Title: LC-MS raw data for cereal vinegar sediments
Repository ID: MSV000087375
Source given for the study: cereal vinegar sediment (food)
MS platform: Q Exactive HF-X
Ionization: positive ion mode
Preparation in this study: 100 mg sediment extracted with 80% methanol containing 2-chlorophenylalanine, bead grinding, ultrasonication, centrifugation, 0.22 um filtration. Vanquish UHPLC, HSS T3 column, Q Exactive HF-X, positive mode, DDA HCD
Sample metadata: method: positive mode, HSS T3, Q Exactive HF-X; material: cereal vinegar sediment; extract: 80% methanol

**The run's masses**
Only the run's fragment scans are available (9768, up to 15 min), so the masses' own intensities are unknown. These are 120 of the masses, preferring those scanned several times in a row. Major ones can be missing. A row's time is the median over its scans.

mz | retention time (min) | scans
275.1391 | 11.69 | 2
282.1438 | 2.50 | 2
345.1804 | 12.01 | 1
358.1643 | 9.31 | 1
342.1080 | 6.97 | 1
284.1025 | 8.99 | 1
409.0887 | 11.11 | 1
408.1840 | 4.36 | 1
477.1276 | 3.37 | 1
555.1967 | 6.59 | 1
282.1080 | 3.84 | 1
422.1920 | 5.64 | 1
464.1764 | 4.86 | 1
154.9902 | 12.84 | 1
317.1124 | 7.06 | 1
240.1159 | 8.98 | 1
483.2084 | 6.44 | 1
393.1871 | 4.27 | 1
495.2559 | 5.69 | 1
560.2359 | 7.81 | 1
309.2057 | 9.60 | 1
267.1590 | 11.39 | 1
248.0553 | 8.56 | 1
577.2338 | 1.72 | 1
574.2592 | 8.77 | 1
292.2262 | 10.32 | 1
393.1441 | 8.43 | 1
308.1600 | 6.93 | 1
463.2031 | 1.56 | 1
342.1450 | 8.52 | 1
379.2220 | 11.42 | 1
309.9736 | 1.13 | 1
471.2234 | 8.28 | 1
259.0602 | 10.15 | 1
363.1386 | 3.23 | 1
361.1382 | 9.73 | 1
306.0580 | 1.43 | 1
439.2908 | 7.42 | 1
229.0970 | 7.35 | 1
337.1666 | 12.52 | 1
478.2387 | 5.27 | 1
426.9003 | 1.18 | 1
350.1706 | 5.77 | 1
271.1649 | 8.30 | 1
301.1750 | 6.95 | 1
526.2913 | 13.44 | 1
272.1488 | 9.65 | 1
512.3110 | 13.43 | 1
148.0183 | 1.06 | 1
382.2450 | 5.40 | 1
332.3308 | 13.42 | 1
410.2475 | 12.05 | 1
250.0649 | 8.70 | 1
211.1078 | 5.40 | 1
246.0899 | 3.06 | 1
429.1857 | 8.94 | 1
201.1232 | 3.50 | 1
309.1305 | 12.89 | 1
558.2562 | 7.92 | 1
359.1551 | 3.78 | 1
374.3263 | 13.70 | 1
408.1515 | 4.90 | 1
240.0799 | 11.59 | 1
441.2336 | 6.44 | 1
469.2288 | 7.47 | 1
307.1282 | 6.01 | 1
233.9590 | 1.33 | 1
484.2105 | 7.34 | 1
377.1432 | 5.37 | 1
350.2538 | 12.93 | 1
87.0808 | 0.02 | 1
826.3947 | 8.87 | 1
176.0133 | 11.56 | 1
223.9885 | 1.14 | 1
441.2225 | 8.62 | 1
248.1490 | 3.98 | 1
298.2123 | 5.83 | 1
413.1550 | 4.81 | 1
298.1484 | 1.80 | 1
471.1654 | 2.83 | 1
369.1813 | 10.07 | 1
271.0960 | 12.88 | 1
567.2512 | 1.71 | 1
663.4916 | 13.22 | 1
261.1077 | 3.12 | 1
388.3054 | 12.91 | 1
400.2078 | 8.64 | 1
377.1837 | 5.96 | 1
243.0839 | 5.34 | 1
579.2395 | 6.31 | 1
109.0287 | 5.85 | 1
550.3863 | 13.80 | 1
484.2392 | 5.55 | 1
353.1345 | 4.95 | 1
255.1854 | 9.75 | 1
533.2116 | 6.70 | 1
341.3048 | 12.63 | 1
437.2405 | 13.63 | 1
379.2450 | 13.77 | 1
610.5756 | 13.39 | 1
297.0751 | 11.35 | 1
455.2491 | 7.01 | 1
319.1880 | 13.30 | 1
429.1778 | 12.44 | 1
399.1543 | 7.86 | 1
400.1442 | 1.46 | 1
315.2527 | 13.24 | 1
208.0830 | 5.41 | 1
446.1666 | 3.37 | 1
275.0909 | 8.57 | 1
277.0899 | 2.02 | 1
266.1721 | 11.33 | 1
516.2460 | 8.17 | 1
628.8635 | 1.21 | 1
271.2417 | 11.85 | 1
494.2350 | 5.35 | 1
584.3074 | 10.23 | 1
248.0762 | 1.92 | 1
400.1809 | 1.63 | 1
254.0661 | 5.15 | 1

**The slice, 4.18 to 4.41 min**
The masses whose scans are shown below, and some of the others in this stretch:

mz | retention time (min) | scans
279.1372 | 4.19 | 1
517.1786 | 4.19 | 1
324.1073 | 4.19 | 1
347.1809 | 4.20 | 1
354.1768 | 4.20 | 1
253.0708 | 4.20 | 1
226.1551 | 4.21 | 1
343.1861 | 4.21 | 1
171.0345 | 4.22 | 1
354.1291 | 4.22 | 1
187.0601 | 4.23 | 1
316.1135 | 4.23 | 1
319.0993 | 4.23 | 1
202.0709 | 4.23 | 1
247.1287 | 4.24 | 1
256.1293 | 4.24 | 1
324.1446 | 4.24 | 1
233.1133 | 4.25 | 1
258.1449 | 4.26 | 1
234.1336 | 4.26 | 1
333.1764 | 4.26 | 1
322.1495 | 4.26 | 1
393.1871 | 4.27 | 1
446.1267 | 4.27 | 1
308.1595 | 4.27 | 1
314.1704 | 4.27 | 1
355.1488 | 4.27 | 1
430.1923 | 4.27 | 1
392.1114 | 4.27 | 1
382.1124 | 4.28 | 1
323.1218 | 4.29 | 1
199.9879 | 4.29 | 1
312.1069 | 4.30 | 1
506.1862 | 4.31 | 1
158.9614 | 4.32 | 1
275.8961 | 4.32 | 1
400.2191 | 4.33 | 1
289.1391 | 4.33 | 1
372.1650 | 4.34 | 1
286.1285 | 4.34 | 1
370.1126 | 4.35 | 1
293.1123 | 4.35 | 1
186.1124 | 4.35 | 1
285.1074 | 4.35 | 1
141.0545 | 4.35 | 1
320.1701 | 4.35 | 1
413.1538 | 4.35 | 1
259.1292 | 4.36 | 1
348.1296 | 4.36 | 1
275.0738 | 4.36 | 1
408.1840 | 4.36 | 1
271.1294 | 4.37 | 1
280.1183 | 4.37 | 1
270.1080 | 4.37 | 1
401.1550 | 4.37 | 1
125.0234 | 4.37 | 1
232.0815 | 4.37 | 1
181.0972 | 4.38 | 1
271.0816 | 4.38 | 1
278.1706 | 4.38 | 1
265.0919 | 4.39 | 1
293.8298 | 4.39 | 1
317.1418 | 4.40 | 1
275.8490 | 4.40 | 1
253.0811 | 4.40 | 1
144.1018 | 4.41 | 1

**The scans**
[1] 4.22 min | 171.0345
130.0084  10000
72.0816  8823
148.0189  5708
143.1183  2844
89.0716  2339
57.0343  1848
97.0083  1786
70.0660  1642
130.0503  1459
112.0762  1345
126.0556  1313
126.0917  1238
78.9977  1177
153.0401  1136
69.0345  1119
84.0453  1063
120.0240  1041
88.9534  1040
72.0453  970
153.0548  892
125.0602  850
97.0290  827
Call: Small ions: 126.0556 C6H8NO2+, 125.0602 C7H9O2+, 97.0290 C5H5O2+, 70.0660 C4H8N+. Often a marker: 70.0660 (proline immonium); isomers are possible.

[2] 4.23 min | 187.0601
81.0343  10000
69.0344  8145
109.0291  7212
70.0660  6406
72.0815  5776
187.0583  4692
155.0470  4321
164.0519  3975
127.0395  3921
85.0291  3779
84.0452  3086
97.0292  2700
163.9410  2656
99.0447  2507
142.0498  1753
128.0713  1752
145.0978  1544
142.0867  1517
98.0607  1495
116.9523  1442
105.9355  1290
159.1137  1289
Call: Neutral losses: C2H4O2 to 127.0395. Small ions: 127.0395 C6H7O3+, 109.0291 C6H5O2+, 99.0447 C5H7O2+, 97.0292 C5H5O2+, 85.0291 C4H5O2+, 84.0452 C4H6NO+, 81.0343 C5H5O+. Often a marker: 84.0452 (glutamate or glutamine fragment); isomers are possible.

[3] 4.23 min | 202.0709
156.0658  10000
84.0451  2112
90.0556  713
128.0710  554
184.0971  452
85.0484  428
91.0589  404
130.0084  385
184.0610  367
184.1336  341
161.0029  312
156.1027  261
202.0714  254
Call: Ion C8H12NO5+, likely [M+H]+ of C8H11NO5; structure open. Confidence 0.89. Class: Carboxylic acids and derivatives.
Structure candidates for C8H11NO5 [M+H]+, most likely first:
- 0.43 1-(1-carboxyethyl)-5-oxopyrrolidine-2-carboxylic acid, CC(C(=O)O)N1C(=O)CCC1C(=O)O
- 0.05 1-(2-carboxyethyl)-5-oxopyrrolidine-2-carboxylic acid, O=C(O)CCN1C(=O)CCC1C(=O)O
- 0.52 not listed
Peaks:
- m/z 84.0451 C4H6NO+
- m/z 90.0556 C3H8NO2+
- m/z 128.0710 C6H10NO2+
- m/z 156.0658 C7H10NO3+
- m/z 202.0714 precursor

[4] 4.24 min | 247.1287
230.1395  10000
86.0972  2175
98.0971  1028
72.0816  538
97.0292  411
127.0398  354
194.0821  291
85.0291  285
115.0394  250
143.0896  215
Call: Ion C10H19N2O5+, likely [M+H]+ of C10H18N2O5; structure open. Some main peaks are unassigned, so the spectrum may be mixed.

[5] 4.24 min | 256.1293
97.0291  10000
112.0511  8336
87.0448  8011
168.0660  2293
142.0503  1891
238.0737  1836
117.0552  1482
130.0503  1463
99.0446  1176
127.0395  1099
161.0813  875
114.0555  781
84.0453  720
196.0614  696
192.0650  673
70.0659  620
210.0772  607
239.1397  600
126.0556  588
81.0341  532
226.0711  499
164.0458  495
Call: Ion formula probably C11H18N3O4+. Confidence 0.69.
Peaks:
- m/z 70.0659 C4H8N+
- m/z 81.0341 C5H5O+
- m/z 84.0453 C4H6NO+
- m/z 87.0448 C4H7O2+
- m/z 97.0291 C5H5O2+
- m/z 99.0446 C5H7O2+
- m/z 112.0511 C4H6N3O+
- m/z 117.0552 C5H9O3+
- m/z 126.0556 C6H8NO2+
- m/z 127.0395 C6H7O3+
- m/z 130.0503 C5H8NO3+
- m/z 142.0503 C6H8NO3+
- m/z 161.0813 C7H13O4+
- m/z 168.0660 C8H10NO3+
- m/z 196.0614 C9H10NO4+
- m/z 210.0772 C10H12NO4+

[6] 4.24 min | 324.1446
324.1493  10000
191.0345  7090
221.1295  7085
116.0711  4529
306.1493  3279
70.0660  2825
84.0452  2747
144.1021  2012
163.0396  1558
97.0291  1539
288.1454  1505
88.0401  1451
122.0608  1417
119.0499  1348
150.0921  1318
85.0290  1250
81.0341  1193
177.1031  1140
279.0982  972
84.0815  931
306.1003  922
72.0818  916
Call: Small ions: 150.0921 C9H12NO+, 144.1021 C7H14NO2+, 122.0608 C7H8NO+, 116.0711 C5H10NO2+, 97.0291 C5H5O2+, 88.0401 C3H6NO2+, 85.0290 C4H5O2+, 84.0815 C5H10N+, 84.0452 C4H6NO+, 81.0341 C5H5O+. Often a marker: 84.0452 (glutamate or glutamine fragment); isomers are possible.

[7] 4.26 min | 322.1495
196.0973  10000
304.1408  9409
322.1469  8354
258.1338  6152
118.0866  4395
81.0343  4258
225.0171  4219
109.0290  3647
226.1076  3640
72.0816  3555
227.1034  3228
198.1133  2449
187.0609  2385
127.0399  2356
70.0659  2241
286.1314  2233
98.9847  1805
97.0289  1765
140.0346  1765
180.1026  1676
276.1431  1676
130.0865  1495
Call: Neutral losses: H2O to 304.1408, CH2O2 + H2O to 258.1338. Small ions: 140.0346 C6H6NO3+, 130.0865 C6H12NO2+, 127.0399 C6H7O3+, 118.0866 C5H12NO2+, 109.0290 C6H5O2+, 97.0289 C5H5O2+, 81.0343 C5H5O+, 70.0659 C4H8N+. Often a marker: 70.0659 (proline immonium); isomers are possible.

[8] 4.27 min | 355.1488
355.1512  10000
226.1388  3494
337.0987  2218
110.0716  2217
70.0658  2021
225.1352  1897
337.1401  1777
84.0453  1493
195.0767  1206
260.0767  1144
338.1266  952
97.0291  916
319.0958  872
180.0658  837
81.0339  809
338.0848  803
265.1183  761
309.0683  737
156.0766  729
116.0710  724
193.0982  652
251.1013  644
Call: Neutral losses: H2O to 337.1401, C6H10O5 to 193.0982. Small ions: 116.0710 C5H10NO2+, 110.0716 C5H8N3+, 97.0291 C5H5O2+, 81.0339 C5H5O+, 70.0658 C4H8N+. Often a marker: 110.0716 (histidine immonium), 70.0658 (proline immonium); isomers are possible.

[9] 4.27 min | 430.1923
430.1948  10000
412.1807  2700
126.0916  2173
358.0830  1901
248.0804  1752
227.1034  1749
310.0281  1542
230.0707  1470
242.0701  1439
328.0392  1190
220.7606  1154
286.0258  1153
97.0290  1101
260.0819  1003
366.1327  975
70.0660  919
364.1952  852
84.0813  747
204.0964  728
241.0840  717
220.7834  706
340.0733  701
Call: Small ions: 126.0916 C7H12NO+, 97.0290 C5H5O2+, 84.0813 C5H10N+. Often a marker: 84.0813 (lysine or pipecolate immonium); isomers are possible.

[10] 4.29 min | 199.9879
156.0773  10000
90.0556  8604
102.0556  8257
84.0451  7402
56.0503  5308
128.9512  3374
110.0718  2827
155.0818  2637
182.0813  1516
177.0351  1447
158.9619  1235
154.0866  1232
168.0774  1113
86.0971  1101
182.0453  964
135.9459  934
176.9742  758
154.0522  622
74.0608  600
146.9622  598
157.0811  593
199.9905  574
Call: No annotation.

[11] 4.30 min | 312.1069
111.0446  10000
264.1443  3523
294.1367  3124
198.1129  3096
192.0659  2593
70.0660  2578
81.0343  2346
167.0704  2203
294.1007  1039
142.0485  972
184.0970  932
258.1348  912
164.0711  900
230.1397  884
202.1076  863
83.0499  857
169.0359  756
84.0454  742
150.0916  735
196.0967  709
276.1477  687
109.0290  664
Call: Small ions: 150.0916 C9H12NO+, 111.0446 C6H7O2+, 109.0290 C6H5O2+, 83.0499 C5H7O+, 81.0343 C5H5O+.

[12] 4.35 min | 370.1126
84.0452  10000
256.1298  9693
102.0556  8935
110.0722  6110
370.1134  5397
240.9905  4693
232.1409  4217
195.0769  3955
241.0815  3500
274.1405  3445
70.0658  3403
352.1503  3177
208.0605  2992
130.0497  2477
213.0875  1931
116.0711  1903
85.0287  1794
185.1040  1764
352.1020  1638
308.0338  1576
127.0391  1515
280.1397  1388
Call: Neutral losses: C6H10O5 to 208.0605. Small ions: 127.0391 C6H7O3+, 116.0711 C5H10NO2+, 110.0722 C5H8N3+, 102.0556 C4H8NO2+, 85.0287 C4H5O2+, 84.0452 C4H6NO+, 70.0658 C4H8N+. Often a marker: 110.0722 (histidine immonium), 84.0452 (glutamate or glutamine fragment), 70.0658 (proline immonium); isomers are possible.

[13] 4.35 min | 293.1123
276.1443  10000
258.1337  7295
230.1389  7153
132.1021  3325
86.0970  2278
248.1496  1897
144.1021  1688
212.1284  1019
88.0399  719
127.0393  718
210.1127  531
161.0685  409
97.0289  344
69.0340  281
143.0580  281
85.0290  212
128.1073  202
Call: Small ions: 144.1021 C7H14NO2+, 132.1021 C6H14NO2+, 127.0393 C6H7O3+, 88.0399 C3H6NO2+, 86.0970 C5H12N+. Often a marker: 86.0970 (leucine or isoleucine immonium); isomers are possible.

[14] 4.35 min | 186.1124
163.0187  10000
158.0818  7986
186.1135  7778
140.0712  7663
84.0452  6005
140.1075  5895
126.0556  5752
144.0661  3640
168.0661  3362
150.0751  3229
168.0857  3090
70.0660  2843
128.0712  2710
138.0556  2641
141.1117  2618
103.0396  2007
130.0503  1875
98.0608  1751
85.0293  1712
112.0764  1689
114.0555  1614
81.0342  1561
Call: Ion C9H16NO3+, likely [M+H]+ of C9H15NO3; structure open. Confidence 0.83.
Peaks:
- m/z 70.0660 C4H8N+
- m/z 81.0342 C5H5O+
- m/z 84.0452 C4H6NO+
- m/z 85.0293 C4H5O2+
- m/z 98.0608 C5H8NO+
- m/z 103.0396 C4H7O3+
- m/z 112.0764 C6H10NO+
- m/z 114.0555 C5H8NO2+
- m/z 126.0556 C6H8NO2+
- m/z 128.0712 C6H10NO2+
- m/z 130.0503 C5H8NO3+
- m/z 138.0556 C7H8NO2+
- m/z 140.0712 C7H10NO2+
- m/z 140.1075 C8H14NO+
- m/z 144.0661 C6H10NO3+
- m/z 158.0818 C7H12NO3+
- m/z 186.1135 precursor

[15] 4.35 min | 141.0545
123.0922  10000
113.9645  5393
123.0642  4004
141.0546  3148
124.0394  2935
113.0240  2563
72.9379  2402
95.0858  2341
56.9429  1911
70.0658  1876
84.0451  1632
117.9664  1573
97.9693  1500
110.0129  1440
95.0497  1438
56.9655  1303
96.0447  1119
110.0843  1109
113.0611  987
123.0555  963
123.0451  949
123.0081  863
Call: Neutral losses: C2H4 to 113.0240, CH5N to 110.0129, CH2O2 to 95.0497. Small ions: 113.0240 C5H5O3+, 96.0447 C5H6NO+, 95.0497 C6H7O+, 84.0451 C4H6NO+. Often a marker: 84.0451 (glutamate or glutamine fragment); isomers are possible.

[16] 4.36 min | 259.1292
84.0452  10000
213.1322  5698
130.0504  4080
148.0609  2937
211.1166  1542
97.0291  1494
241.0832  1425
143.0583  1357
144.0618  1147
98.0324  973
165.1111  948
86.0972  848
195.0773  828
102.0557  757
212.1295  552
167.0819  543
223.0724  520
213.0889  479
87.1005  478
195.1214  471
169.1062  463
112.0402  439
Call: Small ions: 167.0819 C8H11N2O2+, 148.0609 C5H10NO4+, 130.0504 C5H8NO3+, 102.0557 C4H8NO2+, 97.0291 C5H5O2+, 86.0972 C5H12N+, 84.0452 C4H6NO+. Often a marker: 84.0452 (glutamate or glutamine fragment); isomers are possible.

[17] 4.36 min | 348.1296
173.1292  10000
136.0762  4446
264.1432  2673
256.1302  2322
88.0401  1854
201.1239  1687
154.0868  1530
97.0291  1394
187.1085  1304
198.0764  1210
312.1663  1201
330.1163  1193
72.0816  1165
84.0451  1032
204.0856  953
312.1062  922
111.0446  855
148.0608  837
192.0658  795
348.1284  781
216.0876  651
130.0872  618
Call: Candidate ion formulas, none certain: C15H18N5O5+ 0.66. Top candidate: [M+H]+ of C15H17N5O5. Assuming C15H18N5O5+: fragment formulas: 216.0876 C9H14NO5+, 198.0764 C9H12NO4+, 192.0658 C10H10NO3+, 154.0868 C8H12NO2+, 148.0608 C5H10NO4+, 136.0762 C8H10NO+, 130.0872 C6H12NO2+, 111.0446 C6H7O2+, 97.0291 C5H5O2+, 88.0401 C3H6NO2+, 84.0451 C4H6NO+, 72.0816 C4H10N+.

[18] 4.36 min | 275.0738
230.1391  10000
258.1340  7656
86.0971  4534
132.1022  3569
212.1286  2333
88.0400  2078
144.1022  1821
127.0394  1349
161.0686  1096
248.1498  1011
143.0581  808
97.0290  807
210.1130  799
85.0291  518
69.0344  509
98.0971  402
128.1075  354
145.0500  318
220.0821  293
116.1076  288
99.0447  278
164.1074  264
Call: Small ions: 97.0290 C5H5O2+, 88.0400 C3H6NO2+, 85.0291 C4H5O2+.

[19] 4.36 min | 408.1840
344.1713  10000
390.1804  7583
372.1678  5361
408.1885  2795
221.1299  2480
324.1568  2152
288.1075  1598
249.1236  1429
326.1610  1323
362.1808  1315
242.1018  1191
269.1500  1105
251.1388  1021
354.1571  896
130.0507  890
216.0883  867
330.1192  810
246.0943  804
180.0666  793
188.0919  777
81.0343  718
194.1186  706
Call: Neutral losses: CH2O2 to 362.1808. Small ions: 130.0507 C5H8NO3+, 81.0343 C5H5O+.

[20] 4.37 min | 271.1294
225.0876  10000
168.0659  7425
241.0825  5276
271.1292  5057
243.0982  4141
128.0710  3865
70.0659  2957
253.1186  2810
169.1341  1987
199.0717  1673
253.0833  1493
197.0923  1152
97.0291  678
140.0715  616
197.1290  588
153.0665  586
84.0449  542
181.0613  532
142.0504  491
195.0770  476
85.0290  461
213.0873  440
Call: Ion formula probably C12H19N2O5+. Confidence 0.52.
Peaks:
- m/z 70.0659 C4H8N+
- m/z 84.0449 C4H6NO+
- m/z 85.0290 C4H5O2+
- m/z 97.0291 C5H5O2+
- m/z 128.0710 C6H10NO2+
- m/z 140.0715 C7H10NO2+
- m/z 142.0504 C6H8NO3+
- m/z 153.0665 C7H9N2O2+
- m/z 168.0659 C8H10NO3+
- m/z 169.1341 C9H17N2O+
- m/z 181.0613 C8H9N2O3+
- m/z 195.0770 C9H11N2O3+
- m/z 197.0923 C9H13N2O3+
- m/z 197.1290 C10H17N2O2+
- m/z 199.0717 C8H11N2O4+
- m/z 213.0873 C9H13N2O4+
- m/z 225.0876 C10H13N2O4+
- m/z 241.0825 C10H13N2O5+
- m/z 243.0982 C10H15N2O5+
- m/z 253.1186 C12H17N2O4+
- m/z 271.1292 precursor

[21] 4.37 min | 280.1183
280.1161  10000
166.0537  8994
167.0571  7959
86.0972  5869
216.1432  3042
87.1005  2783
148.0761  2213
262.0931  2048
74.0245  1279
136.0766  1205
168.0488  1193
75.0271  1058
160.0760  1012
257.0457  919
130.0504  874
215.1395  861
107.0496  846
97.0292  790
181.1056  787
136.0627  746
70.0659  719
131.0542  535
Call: Neutral losses: C5H8O4 to 148.0761. Small ions: 160.0760 C10H10NO+, 136.0766 C8H10NO+, 136.0627 C5H6N5+, 130.0504 C5H8NO3+, 107.0496 C7H7O+, 97.0292 C5H5O2+, 86.0972 C5H12N+, 74.0245 C2H4NO2+, 70.0659 C4H8N+. Often a marker: 86.0972 (leucine or isoleucine immonium); isomers are possible.

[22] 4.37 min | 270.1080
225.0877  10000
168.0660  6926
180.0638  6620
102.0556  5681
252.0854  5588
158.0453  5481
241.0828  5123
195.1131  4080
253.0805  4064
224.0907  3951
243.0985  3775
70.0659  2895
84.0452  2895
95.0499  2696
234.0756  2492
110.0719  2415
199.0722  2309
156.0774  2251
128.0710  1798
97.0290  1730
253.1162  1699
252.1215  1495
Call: Neutral losses: HCN to 243.0985, CH3NO to 225.0877. Small ions: 168.0660 C8H10NO3+, 158.0453 C6H8NO4+, 156.0774 C6H10N3O2+, 128.0710 C6H10NO2+, 110.0719 C5H8N3+, 102.0556 C4H8NO2+, 97.0290 C5H5O2+, 95.0499 C6H7O+, 84.0452 C4H6NO+, 70.0659 C4H8N+. Often a marker: 110.0719 (histidine immonium), 84.0452 (glutamate or glutamine fragment), 70.0659 (proline immonium); isomers are possible.

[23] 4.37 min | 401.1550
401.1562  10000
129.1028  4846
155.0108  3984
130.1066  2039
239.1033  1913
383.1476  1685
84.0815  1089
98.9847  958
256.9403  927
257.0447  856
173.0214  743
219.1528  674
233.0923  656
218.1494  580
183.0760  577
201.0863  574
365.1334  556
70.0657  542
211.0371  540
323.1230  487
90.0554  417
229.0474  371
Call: Neutral losses: C6H10O5 to 239.1033. Small ions: 129.1028 C6H13N2O+, 90.0554 C3H8NO2+, 84.0815 C5H10N+, 70.0657 C4H8N+. Often a marker: 84.0815 (lysine or pipecolate immonium); isomers are possible.

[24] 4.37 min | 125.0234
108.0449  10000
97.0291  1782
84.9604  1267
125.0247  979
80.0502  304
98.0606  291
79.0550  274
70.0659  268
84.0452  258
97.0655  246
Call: Ion formula probably C6H5O3+. Another ion of the same compound would help confirm this. Some main peaks are unassigned, so the spectrum may be mixed.

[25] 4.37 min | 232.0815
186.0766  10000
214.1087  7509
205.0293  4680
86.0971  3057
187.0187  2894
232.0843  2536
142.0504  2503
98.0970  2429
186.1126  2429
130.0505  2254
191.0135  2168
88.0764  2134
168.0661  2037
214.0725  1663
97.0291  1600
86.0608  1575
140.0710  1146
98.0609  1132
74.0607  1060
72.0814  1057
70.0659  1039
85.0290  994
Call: Ion formula probably C9H14NO6+. Confidence 0.82.
Peaks:
- m/z 70.0659 C4H8N+
- m/z 72.0814 C4H10N+
- m/z 74.0607 C3H8NO+
- m/z 85.0290 C4H5O2+
- m/z 86.0608 C4H8NO+
- m/z 86.0971 C5H12N+
- m/z 88.0764 C4H10NO+
- m/z 97.0291 C5H5O2+
- m/z 98.0609 C5H8NO+
- m/z 98.0970 C6H12N+
- m/z 130.0505 C5H8NO3+
- m/z 140.0710 C7H10NO2+
- m/z 142.0504 C6H8NO3+
- m/z 168.0661 C8H10NO3+
- m/z 186.0766 C8H12NO4+
- m/z 214.0725 C9H12NO5+
- m/z 232.0843 precursor

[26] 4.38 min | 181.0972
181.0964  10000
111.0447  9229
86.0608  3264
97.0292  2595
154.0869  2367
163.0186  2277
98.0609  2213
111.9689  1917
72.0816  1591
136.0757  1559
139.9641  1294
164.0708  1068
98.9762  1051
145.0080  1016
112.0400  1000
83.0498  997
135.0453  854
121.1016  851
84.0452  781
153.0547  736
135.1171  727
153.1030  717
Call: Neutral losses: NH3 to 164.0708, HCN to 154.0869, CH3NO to 136.0757. Candidate ion formulas, none certain: C9H13N2O2+ 0.90. Assuming C9H13N2O2+: assigned product ions: 164.0708 C9H10NO2+, 154.0869 C8H12NO2+, 153.1030 C8H13N2O+, 136.0757 C8H10NO+, 135.0453 C8H7O2+, 112.0400 C5H6NO2+, 111.0447 C6H7O2+, 98.0609 C5H8NO+, 97.0292 C5H5O2+, 86.0608 C4H8NO+, 84.0452 C4H6NO+, 83.0498 C5H7O+, 72.0816 C4H10N+.

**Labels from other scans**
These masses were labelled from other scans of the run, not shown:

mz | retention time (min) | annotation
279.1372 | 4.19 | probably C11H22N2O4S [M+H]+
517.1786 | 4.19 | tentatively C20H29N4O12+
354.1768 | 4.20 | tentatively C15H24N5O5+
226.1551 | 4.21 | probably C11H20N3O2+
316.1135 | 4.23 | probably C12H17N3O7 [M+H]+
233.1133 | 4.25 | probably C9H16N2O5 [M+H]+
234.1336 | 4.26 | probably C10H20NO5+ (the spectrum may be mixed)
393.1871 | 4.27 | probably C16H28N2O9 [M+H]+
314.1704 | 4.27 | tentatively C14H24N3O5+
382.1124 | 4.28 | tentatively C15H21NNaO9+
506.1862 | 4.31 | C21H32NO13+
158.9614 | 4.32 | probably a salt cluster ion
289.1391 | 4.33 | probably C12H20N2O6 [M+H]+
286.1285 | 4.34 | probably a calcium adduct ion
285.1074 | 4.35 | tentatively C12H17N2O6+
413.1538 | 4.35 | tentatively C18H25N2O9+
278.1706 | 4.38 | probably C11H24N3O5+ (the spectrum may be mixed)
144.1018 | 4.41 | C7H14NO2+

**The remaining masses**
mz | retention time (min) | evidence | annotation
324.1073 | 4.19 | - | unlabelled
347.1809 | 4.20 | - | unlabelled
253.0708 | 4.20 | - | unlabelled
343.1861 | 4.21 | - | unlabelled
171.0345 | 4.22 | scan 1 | unlabelled
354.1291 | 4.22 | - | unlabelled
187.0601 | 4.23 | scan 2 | unlabelled
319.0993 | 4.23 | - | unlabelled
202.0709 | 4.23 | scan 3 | probably C8H11NO5 [M+H]+
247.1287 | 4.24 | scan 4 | probably C10H18N2O5 [M+H]+ (the spectrum may be mixed)
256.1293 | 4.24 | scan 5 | tentatively C11H18N3O4+
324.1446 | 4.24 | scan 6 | unlabelled
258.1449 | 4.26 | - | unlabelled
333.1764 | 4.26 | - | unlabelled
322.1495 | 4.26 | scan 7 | unlabelled
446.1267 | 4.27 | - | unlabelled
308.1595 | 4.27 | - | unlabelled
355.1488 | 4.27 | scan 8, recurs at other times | unlabelled (perhaps background, or a peak's tail)
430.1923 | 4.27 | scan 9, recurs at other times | unlabelled (perhaps background, or a peak's tail)
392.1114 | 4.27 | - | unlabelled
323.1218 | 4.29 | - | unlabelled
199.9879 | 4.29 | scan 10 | unlabelled
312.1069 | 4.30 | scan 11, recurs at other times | unlabelled (perhaps background, or a peak's tail)
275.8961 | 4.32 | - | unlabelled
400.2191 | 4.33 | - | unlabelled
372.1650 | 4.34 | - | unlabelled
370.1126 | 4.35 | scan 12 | unlabelled
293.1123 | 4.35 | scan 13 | unlabelled
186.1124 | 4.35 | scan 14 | probably C9H15NO3 [M+H]+
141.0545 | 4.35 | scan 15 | unlabelled
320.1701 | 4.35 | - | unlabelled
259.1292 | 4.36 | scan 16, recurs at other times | unlabelled (perhaps background, or a peak's tail)
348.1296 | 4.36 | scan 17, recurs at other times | unlabelled (perhaps background, or a peak's tail)
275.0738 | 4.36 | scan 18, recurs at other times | unlabelled (perhaps background, or a peak's tail)
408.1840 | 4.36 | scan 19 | unlabelled
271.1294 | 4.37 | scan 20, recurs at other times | tentatively C12H19N2O5+ (perhaps background, or a peak's tail)
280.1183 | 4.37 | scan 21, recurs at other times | unlabelled (perhaps background, or a peak's tail)
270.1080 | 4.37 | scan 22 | unlabelled
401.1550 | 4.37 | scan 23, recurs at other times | unlabelled (perhaps background, or a peak's tail)
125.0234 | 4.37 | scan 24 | tentatively C6H5O3+ (the spectrum may be mixed)
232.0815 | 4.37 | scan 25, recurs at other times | tentatively C9H14NO6+ (perhaps background, or a peak's tail)
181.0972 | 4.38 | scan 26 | unlabelled
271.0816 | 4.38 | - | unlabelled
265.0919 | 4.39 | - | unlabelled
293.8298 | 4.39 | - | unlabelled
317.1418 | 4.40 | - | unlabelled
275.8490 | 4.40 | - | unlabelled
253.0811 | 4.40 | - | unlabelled